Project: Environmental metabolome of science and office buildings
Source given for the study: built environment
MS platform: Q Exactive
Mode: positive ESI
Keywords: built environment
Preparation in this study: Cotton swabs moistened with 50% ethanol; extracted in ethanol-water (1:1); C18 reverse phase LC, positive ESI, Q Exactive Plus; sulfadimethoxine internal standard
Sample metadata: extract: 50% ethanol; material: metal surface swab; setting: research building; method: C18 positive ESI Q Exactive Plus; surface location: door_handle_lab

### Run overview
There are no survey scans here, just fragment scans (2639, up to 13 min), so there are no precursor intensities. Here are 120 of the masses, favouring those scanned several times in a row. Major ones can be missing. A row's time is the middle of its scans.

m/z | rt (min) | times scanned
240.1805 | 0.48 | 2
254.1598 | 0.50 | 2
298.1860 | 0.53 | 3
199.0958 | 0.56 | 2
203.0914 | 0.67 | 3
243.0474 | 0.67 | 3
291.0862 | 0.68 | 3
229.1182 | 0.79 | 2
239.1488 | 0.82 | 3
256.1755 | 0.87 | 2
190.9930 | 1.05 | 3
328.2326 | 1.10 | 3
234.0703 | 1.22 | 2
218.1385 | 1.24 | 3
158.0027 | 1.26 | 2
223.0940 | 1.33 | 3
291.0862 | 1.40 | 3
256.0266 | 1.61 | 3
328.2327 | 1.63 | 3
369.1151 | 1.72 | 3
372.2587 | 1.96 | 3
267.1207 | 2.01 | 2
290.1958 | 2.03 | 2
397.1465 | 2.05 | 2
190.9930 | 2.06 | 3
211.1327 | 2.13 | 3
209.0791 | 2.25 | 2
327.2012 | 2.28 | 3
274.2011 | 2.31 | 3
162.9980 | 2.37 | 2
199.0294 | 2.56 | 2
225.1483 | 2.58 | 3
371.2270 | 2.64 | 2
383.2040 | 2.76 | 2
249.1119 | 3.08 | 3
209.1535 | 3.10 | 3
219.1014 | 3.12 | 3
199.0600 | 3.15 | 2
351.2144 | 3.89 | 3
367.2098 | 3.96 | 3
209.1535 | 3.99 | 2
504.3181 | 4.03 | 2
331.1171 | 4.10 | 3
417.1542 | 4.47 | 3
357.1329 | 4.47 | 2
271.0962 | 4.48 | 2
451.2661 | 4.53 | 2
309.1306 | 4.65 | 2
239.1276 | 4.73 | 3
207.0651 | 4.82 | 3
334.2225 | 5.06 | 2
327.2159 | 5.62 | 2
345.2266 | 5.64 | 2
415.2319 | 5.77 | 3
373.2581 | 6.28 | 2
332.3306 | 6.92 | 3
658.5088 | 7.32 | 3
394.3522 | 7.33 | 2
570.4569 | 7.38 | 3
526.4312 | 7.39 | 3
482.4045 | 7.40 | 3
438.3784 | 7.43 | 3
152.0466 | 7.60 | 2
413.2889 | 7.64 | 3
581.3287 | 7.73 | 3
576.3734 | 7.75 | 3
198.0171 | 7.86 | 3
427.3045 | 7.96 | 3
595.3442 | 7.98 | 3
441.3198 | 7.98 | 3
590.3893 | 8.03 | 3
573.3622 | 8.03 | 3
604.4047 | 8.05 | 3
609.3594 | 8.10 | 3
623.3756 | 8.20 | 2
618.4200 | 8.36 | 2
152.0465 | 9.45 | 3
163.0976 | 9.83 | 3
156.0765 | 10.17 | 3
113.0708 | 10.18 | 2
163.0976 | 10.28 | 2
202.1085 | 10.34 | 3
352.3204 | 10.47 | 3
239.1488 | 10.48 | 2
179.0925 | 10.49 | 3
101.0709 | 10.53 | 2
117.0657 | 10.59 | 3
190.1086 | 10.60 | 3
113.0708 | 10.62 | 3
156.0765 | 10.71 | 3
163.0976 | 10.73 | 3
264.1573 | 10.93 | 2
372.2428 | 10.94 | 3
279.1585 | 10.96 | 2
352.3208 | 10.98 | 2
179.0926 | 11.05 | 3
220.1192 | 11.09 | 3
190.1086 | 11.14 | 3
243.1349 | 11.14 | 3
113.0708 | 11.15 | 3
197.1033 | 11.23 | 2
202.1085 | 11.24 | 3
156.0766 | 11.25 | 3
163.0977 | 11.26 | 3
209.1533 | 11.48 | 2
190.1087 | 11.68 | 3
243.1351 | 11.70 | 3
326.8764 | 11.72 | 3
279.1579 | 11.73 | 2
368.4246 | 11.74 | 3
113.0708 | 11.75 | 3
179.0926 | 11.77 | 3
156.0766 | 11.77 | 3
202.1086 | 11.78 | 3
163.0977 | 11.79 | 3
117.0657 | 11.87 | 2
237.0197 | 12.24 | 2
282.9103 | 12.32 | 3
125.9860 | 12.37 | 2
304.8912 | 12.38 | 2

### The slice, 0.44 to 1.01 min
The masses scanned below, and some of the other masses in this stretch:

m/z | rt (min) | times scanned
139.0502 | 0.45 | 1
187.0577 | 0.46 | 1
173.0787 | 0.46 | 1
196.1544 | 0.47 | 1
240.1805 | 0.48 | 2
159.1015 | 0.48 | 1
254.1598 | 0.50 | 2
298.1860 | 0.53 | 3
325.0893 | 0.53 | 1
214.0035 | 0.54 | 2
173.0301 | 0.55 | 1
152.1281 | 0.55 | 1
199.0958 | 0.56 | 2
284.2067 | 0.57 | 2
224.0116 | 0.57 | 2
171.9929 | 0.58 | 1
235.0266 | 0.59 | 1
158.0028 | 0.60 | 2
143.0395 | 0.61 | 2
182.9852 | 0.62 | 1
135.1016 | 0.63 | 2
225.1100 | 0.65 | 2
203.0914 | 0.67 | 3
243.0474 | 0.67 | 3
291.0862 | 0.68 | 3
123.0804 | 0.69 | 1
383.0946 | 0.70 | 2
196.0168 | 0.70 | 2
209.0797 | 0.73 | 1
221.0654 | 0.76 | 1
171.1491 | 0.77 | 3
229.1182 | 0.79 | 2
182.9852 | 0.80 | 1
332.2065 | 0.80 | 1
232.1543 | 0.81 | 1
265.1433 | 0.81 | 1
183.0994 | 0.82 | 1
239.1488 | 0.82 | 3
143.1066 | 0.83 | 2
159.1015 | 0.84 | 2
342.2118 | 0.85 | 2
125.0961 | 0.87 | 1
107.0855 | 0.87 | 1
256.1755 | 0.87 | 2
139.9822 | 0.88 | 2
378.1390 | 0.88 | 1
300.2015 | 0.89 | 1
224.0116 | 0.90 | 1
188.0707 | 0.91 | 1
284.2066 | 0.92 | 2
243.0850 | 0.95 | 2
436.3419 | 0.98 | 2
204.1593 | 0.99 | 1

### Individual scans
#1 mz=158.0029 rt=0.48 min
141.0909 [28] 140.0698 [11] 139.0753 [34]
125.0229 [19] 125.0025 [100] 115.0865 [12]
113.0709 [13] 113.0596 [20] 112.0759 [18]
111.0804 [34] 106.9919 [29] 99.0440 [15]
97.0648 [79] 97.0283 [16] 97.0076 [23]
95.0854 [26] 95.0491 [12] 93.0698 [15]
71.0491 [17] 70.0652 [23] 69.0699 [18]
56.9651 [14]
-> Small ions: 125.0229 C6H5O3+, 97.0283 C5H5O2+. No formula scored well. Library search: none.

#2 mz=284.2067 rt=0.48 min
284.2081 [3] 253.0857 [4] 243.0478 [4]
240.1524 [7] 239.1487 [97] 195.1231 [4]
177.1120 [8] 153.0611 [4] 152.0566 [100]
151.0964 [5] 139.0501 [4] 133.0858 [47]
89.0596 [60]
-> Best ion formula, uncertain: C12H30NO6+.
Fragment ions:
- m/z 89.0596 C4H9O2+
- m/z 133.0858 C6H13O3+
- m/z 151.0964 C6H15O4+
- m/z 239.1487 C10H23O6+
- m/z 284.2081 C12H30NO6+ (precursor)
Structure candidates for C12H26O6 [M+NH4]+, most likely first:
- 3,6,9,12,15-Pentaoxaheptadecan-1-ol, CCOCCOCCOCCOCCOCCO, p=26%
- not listed, p=74%

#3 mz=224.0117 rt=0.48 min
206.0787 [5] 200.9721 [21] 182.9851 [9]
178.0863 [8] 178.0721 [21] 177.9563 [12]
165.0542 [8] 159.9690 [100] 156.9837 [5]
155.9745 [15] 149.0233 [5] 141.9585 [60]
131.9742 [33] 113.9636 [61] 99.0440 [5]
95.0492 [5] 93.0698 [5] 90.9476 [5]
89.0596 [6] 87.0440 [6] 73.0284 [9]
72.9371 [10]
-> Probably not a sample metabolite as such: iron adduct ion, FeC7H10N3O2+.

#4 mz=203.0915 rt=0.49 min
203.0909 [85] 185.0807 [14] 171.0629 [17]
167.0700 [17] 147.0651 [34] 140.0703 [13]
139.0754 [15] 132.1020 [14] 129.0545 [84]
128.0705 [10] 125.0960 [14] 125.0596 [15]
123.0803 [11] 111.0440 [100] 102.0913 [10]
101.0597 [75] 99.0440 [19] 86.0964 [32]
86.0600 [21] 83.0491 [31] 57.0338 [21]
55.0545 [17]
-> Mass differences fit H2O to 185.0807, 2 H2O to 167.0700, CH2O2 + H2O to 139.0754, C6H10O4 to 57.0338. Small ions: 147.0651 C6H11O4+, 140.0703 C7H10NO2+, 139.0754 C8H11O2+, 129.0545 C6H9O3+, 128.0705 C6H10NO2+, 125.0960 C8H13O+, 125.0596 C7H9O2+, 123.0803 C8H11O+, 111.0440 C6H7O2+, 101.0597 C5H9O2+, 99.0440 C5H7O2+, 86.0600 C4H8NO+, 83.0491 C5H7O+, 57.0338 C3H5O+, 55.0545 C4H7+. No formula scored well. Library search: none.

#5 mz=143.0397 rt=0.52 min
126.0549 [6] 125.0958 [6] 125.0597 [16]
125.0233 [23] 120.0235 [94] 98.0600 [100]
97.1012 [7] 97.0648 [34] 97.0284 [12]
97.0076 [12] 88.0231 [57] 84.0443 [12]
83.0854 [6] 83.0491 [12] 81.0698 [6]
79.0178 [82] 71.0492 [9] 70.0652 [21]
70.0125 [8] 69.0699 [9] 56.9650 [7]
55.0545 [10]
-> Small ions: 98.0600 C5H8NO+, 97.0648 C6H9O+, 84.0443 C4H6NO+, 83.0491 C5H7O+, 81.0698 C6H9+, 71.0492 C4H7O+, 70.0652 C4H8N+, 69.0699 C5H9+. No formula scored well. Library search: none.

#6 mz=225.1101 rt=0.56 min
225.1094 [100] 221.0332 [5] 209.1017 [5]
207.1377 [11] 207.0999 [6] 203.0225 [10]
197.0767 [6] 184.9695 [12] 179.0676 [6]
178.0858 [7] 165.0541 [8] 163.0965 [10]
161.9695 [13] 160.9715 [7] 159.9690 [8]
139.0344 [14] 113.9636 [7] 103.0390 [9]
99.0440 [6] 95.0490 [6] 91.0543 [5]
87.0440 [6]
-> Best ion formula, uncertain: C10H18NaO4+. This scan alone may not settle the call.

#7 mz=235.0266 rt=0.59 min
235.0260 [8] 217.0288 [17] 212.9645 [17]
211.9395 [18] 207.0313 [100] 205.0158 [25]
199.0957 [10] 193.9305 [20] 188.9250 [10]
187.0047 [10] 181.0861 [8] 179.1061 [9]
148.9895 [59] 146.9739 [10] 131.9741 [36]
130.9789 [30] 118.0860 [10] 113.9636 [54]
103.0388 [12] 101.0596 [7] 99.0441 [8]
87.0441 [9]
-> Probably not a sample metabolite as such: iron adduct ion, FeC7H15O5+.

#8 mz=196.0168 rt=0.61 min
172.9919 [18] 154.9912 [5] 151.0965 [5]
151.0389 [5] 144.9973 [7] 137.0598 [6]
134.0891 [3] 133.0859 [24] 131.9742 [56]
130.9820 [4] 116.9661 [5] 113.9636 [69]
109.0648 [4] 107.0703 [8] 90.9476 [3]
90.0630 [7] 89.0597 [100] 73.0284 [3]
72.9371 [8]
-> Likely metal adduct ion.

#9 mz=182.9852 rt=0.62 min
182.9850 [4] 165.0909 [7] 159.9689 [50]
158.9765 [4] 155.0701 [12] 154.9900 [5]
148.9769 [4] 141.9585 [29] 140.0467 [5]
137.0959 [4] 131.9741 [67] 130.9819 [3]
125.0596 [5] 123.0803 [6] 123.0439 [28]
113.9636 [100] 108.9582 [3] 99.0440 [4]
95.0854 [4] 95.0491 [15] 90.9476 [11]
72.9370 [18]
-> Probably not a sample metabolite as such: iron adduct ion, FeC5H7N2O2+. This scan alone may not settle the call.

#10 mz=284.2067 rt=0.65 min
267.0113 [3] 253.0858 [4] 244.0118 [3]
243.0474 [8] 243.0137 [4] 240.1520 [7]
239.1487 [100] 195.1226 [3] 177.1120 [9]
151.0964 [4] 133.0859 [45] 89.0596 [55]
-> Tentatively 3,6,9,12,15-Pentaoxaheptadecan-1-ol, CCOCCOCCOCCOCCOCCO (C12H26O6, [M+NH4]+). Class: Organooxygen compounds.
Fragment ions:
- m/z 89.0596 C4H9O2+
- m/z 133.0859 C6H13O3+
- m/z 151.0964 C6H15O4+
- m/z 239.1487 C10H23O6+
Structure candidates for C12H26O6 [M+NH4]+, most likely first:
- 3,6,9,12,15-Pentaoxaheptadecan-1-ol, CCOCCOCCOCCOCCOCCO, p=54%
- not listed, p=46%

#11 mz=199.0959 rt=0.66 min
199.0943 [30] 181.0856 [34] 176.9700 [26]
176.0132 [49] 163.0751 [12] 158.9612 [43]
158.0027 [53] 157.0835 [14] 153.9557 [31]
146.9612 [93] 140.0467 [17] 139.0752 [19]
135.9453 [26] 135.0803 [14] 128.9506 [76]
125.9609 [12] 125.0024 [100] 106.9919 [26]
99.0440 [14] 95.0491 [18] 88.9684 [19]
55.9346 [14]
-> Likely formula C10H14O4 ([M+H]+, ion C10H15O4+). Some main peaks are unassigned, so the spectrum may be mixed.

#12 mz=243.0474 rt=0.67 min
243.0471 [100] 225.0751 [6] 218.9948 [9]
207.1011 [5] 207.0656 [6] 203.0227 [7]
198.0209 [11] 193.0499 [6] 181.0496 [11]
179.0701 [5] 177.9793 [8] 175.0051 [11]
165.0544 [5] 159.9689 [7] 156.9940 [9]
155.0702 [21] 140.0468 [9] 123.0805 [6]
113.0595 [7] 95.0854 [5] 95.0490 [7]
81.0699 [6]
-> Small ions: 113.0595 C6H9O2+. No formula scored well. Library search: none.

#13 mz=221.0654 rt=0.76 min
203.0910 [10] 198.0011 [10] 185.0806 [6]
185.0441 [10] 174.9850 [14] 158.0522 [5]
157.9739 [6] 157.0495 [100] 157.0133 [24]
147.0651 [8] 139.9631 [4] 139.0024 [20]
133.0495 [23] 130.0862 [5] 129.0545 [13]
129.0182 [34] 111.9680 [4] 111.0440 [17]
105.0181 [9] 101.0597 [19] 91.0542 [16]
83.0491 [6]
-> Likely formula C8H12O7 ([M+H]+, ion C8H13O7+).
Fragment ions:
- m/z 83.0491 C5H7O+
- m/z 91.0542 C7H7+
- m/z 101.0597 C5H9O2+
- m/z 105.0181 C3H5O4+
- m/z 111.0440 C6H7O2+
- m/z 129.0182 C5H5O4+
- m/z 129.0545 C6H9O3+
- m/z 133.0495 C5H9O4+
- m/z 147.0651 C6H11O4+
- m/z 157.0133 C6H5O5+
- m/z 157.0495 C7H9O4+
- m/z 185.0441 C8H9O5+
Structure candidates for C8H12O7 [M+H]+, most likely first:
- 2-(2-ethoxy-2-oxoethyl)-2-hydroxybutanedioic acid, CCOC(=O)CC(O)(CC(=O)O)C(=O)O, p=6%
- 2-ethoxypropane-1,2,3-tricarboxylic acid, CCOC(CC(=O)O)(CC(=O)O)C(=O)O, p=3%
- 3-ethoxycarbonyl-3-hydroxypentanedioic acid, CCOC(=O)C(O)(CC(=O)O)CC(=O)O, p=3%
- not listed, p=88%

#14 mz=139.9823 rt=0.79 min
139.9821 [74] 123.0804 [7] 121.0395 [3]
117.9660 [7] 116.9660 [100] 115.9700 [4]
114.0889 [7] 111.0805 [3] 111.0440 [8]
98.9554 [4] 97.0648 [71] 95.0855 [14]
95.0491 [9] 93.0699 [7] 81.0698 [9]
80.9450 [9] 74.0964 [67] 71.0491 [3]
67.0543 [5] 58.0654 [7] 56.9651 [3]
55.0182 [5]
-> No formula scored well. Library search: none.

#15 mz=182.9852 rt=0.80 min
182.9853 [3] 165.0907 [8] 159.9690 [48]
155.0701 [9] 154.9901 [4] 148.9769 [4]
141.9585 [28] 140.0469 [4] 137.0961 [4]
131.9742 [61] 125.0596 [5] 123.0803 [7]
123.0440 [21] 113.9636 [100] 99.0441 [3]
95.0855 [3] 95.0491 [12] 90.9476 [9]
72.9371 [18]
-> Probably not a sample metabolite as such: iron adduct ion, FeC5H7N2O2+. This scan alone may not settle the call.

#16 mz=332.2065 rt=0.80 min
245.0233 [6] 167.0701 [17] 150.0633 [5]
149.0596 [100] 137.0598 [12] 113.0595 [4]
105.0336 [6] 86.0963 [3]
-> Likely formula C16H26O6 ([M+NH4]+, ion C16H30NO6+). This scan alone may not settle the call.
Fragment ions:
- m/z 105.0336 C7H5O+
- m/z 137.0598 C8H9O2+
- m/z 149.0596 C9H9O2+
- m/z 167.0701 C9H11O3+

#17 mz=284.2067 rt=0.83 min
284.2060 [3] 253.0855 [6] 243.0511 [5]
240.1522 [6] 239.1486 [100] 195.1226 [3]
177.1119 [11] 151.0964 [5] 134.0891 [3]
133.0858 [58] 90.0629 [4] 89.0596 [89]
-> Tentatively 3,6,9,12,15-Pentaoxaheptadecan-1-ol, CCOCCOCCOCCOCCOCCO (C12H26O6, [M+NH4]+).
Fragment ions:
- m/z 89.0596 C4H9O2+
- m/z 133.0858 C6H13O3+
- m/z 151.0964 C6H15O4+
- m/z 239.1486 C10H23O6+
- m/z 284.2060 C12H30NO6+ (precursor)
Structure candidates for C12H26O6 [M+NH4]+, most likely first:
- 3,6,9,12,15-Pentaoxaheptadecan-1-ol, CCOCCOCCOCCOCCOCCO, p=55%
- not listed, p=45%

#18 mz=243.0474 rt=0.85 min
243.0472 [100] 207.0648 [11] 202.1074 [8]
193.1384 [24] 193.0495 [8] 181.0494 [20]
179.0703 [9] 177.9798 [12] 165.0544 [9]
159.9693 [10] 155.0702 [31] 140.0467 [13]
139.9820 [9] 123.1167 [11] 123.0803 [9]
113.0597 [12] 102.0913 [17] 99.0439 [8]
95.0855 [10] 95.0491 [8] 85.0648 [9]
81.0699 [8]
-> Small ions: 113.0597 C6H9O2+, 99.0439 C5H7O2+, 85.0648 C5H9O+. No formula scored well. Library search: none.

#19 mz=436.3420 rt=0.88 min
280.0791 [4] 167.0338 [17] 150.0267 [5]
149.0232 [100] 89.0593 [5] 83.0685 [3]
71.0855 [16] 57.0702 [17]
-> Likely formula C26H42O4 ([M+NH4]+, ion C26H46NO4+). Class: Benzene and substituted derivatives.
Fragment ions:
- m/z 57.0702 C4H9+
- m/z 71.0855 C5H11+
- m/z 149.0232 C8H5O3+
- m/z 167.0338 C8H7O4+
Structure candidates for C26H42O4 [M+NH4]+, most likely first:
- Dinonyl phthalate, CCCCCCCCCOC(=O)c1ccccc1C(=O)OCCCCCCCCC, p=11%
- Octyl decyl phthalate, CCCCCCCCCCOC(=O)c1ccccc1C(=O)OCCCCCCCC, p=5%
- 1-O-heptyl 2-O-undecyl benzene-1,2-dicarboxylate, CCCCCCCCCCCOC(=O)c1ccccc1C(=O)OCCCCCCC, p=4%
- bis(2-ethylheptyl) benzene-1,2-dicarboxylate, CCCCCC(CC)COC(=O)c1ccccc1C(=O)OCC(CC)CCCCC, p=3%
- not listed, p=77%

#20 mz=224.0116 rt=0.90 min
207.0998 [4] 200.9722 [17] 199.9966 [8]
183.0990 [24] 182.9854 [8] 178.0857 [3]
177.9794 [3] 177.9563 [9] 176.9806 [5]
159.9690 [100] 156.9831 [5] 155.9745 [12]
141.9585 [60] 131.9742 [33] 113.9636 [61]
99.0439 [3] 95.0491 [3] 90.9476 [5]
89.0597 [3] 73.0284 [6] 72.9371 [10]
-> Likely inorganic or metal-containing ion.

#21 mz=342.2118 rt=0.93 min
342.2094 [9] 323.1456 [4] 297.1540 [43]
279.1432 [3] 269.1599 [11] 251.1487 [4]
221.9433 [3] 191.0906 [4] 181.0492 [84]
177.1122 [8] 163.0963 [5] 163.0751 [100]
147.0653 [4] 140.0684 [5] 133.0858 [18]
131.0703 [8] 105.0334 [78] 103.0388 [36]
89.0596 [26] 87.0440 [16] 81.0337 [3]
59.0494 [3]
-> Likely formula C14H28O8 ([M+NH4]+, ion C14H32NO8+).
Fragment ions:
- m/z 87.0440 C4H7O2+
- m/z 89.0596 C4H9O2+
- m/z 103.0388 C4H7O3+
- m/z 105.0334 C7H5O+
- m/z 131.0703 C6H11O3+
- m/z 133.0858 C6H13O3+
- m/z 147.0653 C6H11O4+
- m/z 163.0751 C10H11O2+
- m/z 163.0963 C7H15O4+
- m/z 177.1122 C8H17O4+
- m/z 181.0492 C9H9O4+
- m/z 251.1487 C11H23O6+
- m/z 269.1599 C11H25O7+
- m/z 297.1540 C12H25O8+
- m/z 342.2094 C14H32NO8+ (precursor)
Structure candidates for C14H28O8 [M+NH4]+, most likely first:
- CCOC(=O)COCCOCCOCCOCCOCCO, p=12%
- not listed, p=88%

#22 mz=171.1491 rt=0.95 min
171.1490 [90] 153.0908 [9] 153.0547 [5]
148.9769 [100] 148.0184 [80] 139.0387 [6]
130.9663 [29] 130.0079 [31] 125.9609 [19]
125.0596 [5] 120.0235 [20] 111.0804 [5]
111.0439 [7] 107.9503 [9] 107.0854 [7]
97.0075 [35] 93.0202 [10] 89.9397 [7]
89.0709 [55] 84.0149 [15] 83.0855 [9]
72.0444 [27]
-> Best ion formula, uncertain: C9H19N2O+. This scan alone may not settle the call. Some main peaks are unassigned, so the spectrum may be mixed.

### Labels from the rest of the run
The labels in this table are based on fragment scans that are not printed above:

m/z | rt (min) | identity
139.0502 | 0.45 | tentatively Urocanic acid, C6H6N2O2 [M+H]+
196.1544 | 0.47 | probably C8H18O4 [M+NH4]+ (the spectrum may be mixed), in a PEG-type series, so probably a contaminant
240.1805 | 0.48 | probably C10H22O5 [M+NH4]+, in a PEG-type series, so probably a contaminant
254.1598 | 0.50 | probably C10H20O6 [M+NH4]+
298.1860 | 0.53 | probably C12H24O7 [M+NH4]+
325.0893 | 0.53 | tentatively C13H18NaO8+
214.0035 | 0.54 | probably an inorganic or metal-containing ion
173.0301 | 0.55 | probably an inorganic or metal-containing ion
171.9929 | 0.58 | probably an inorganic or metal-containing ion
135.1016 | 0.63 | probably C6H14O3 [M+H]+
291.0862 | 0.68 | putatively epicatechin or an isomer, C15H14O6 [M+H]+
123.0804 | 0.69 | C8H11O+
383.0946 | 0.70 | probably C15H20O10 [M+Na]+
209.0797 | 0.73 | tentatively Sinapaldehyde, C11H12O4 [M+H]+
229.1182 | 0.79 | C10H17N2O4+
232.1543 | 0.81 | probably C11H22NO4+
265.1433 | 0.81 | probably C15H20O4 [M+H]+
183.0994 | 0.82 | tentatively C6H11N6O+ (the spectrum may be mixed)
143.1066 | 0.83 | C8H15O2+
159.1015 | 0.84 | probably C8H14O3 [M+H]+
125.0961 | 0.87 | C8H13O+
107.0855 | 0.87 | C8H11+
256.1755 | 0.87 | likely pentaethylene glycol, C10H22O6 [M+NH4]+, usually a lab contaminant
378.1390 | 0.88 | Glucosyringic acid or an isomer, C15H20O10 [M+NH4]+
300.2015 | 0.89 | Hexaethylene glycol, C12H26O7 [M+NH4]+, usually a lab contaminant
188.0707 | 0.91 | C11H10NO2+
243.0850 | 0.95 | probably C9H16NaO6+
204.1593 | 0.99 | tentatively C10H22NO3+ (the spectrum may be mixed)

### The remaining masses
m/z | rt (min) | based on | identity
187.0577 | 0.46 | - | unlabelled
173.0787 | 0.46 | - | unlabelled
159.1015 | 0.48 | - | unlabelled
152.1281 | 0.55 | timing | probably [M+NH4]+ of the molecule that gives 135.1016 (C6H14O3)
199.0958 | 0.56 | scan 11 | probably C10H14O4 [M+H]+ (the spectrum may be mixed)
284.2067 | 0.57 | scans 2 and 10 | tentatively 3,6,9,12,15-Pentaoxaheptadecan-1-ol, C12H26O6 [M+NH4]+, usually a lab contaminant
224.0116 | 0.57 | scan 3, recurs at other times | probably an iron adduct ion (perhaps background, or a peak's tail)
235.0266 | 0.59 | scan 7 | probably an iron adduct ion
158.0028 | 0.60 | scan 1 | unlabelled
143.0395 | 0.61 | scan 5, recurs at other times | unlabelled (perhaps background, or a peak's tail)
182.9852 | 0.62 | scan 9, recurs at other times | probably an iron adduct ion (perhaps background, or a peak's tail)
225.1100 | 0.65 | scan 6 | tentatively C10H18NaO4+
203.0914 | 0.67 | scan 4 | unlabelled
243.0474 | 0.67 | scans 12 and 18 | unlabelled
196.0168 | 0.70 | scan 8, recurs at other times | probably a metal adduct ion (perhaps background, or a peak's tail)
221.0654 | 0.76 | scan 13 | probably C8H12O7 [M+H]+
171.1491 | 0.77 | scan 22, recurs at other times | tentatively C9H19N2O+ (the spectrum may be mixed) (perhaps background, or a peak's tail)
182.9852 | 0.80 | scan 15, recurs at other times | probably an iron adduct ion (perhaps background, or a peak's tail)
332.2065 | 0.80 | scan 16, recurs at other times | probably C16H26O6 [M+NH4]+ (perhaps background, or a peak's tail)
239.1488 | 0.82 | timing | probably [M+H]+ of the molecule that gives 256.1755 (likely pentaethylene glycol), usually a lab contaminant
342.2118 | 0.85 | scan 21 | probably C14H28O8 [M+NH4]+
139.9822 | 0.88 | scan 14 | unlabelled
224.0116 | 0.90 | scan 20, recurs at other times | probably an inorganic or metal-containing ion (perhaps background, or a peak's tail)
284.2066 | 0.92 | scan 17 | tentatively 3,6,9,12,15-Pentaoxaheptadecan-1-ol, C12H26O6 [M+NH4]+, usually a lab contaminant
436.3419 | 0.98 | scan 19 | probably C26H42O4 [M+NH4]+

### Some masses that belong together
- At 0.63 min, 2 masses probably come from one molecule, C6H14O3: 135.1016 [M+H]+ and 152.1281 [M+NH4]+.
- At 0.87 min, 2 masses probably come from one molecule, likely pentaethylene glycol (C10H22O6), usually a lab contaminant: 256.1755 [M+NH4]+ and 239.1488 [M+H]+.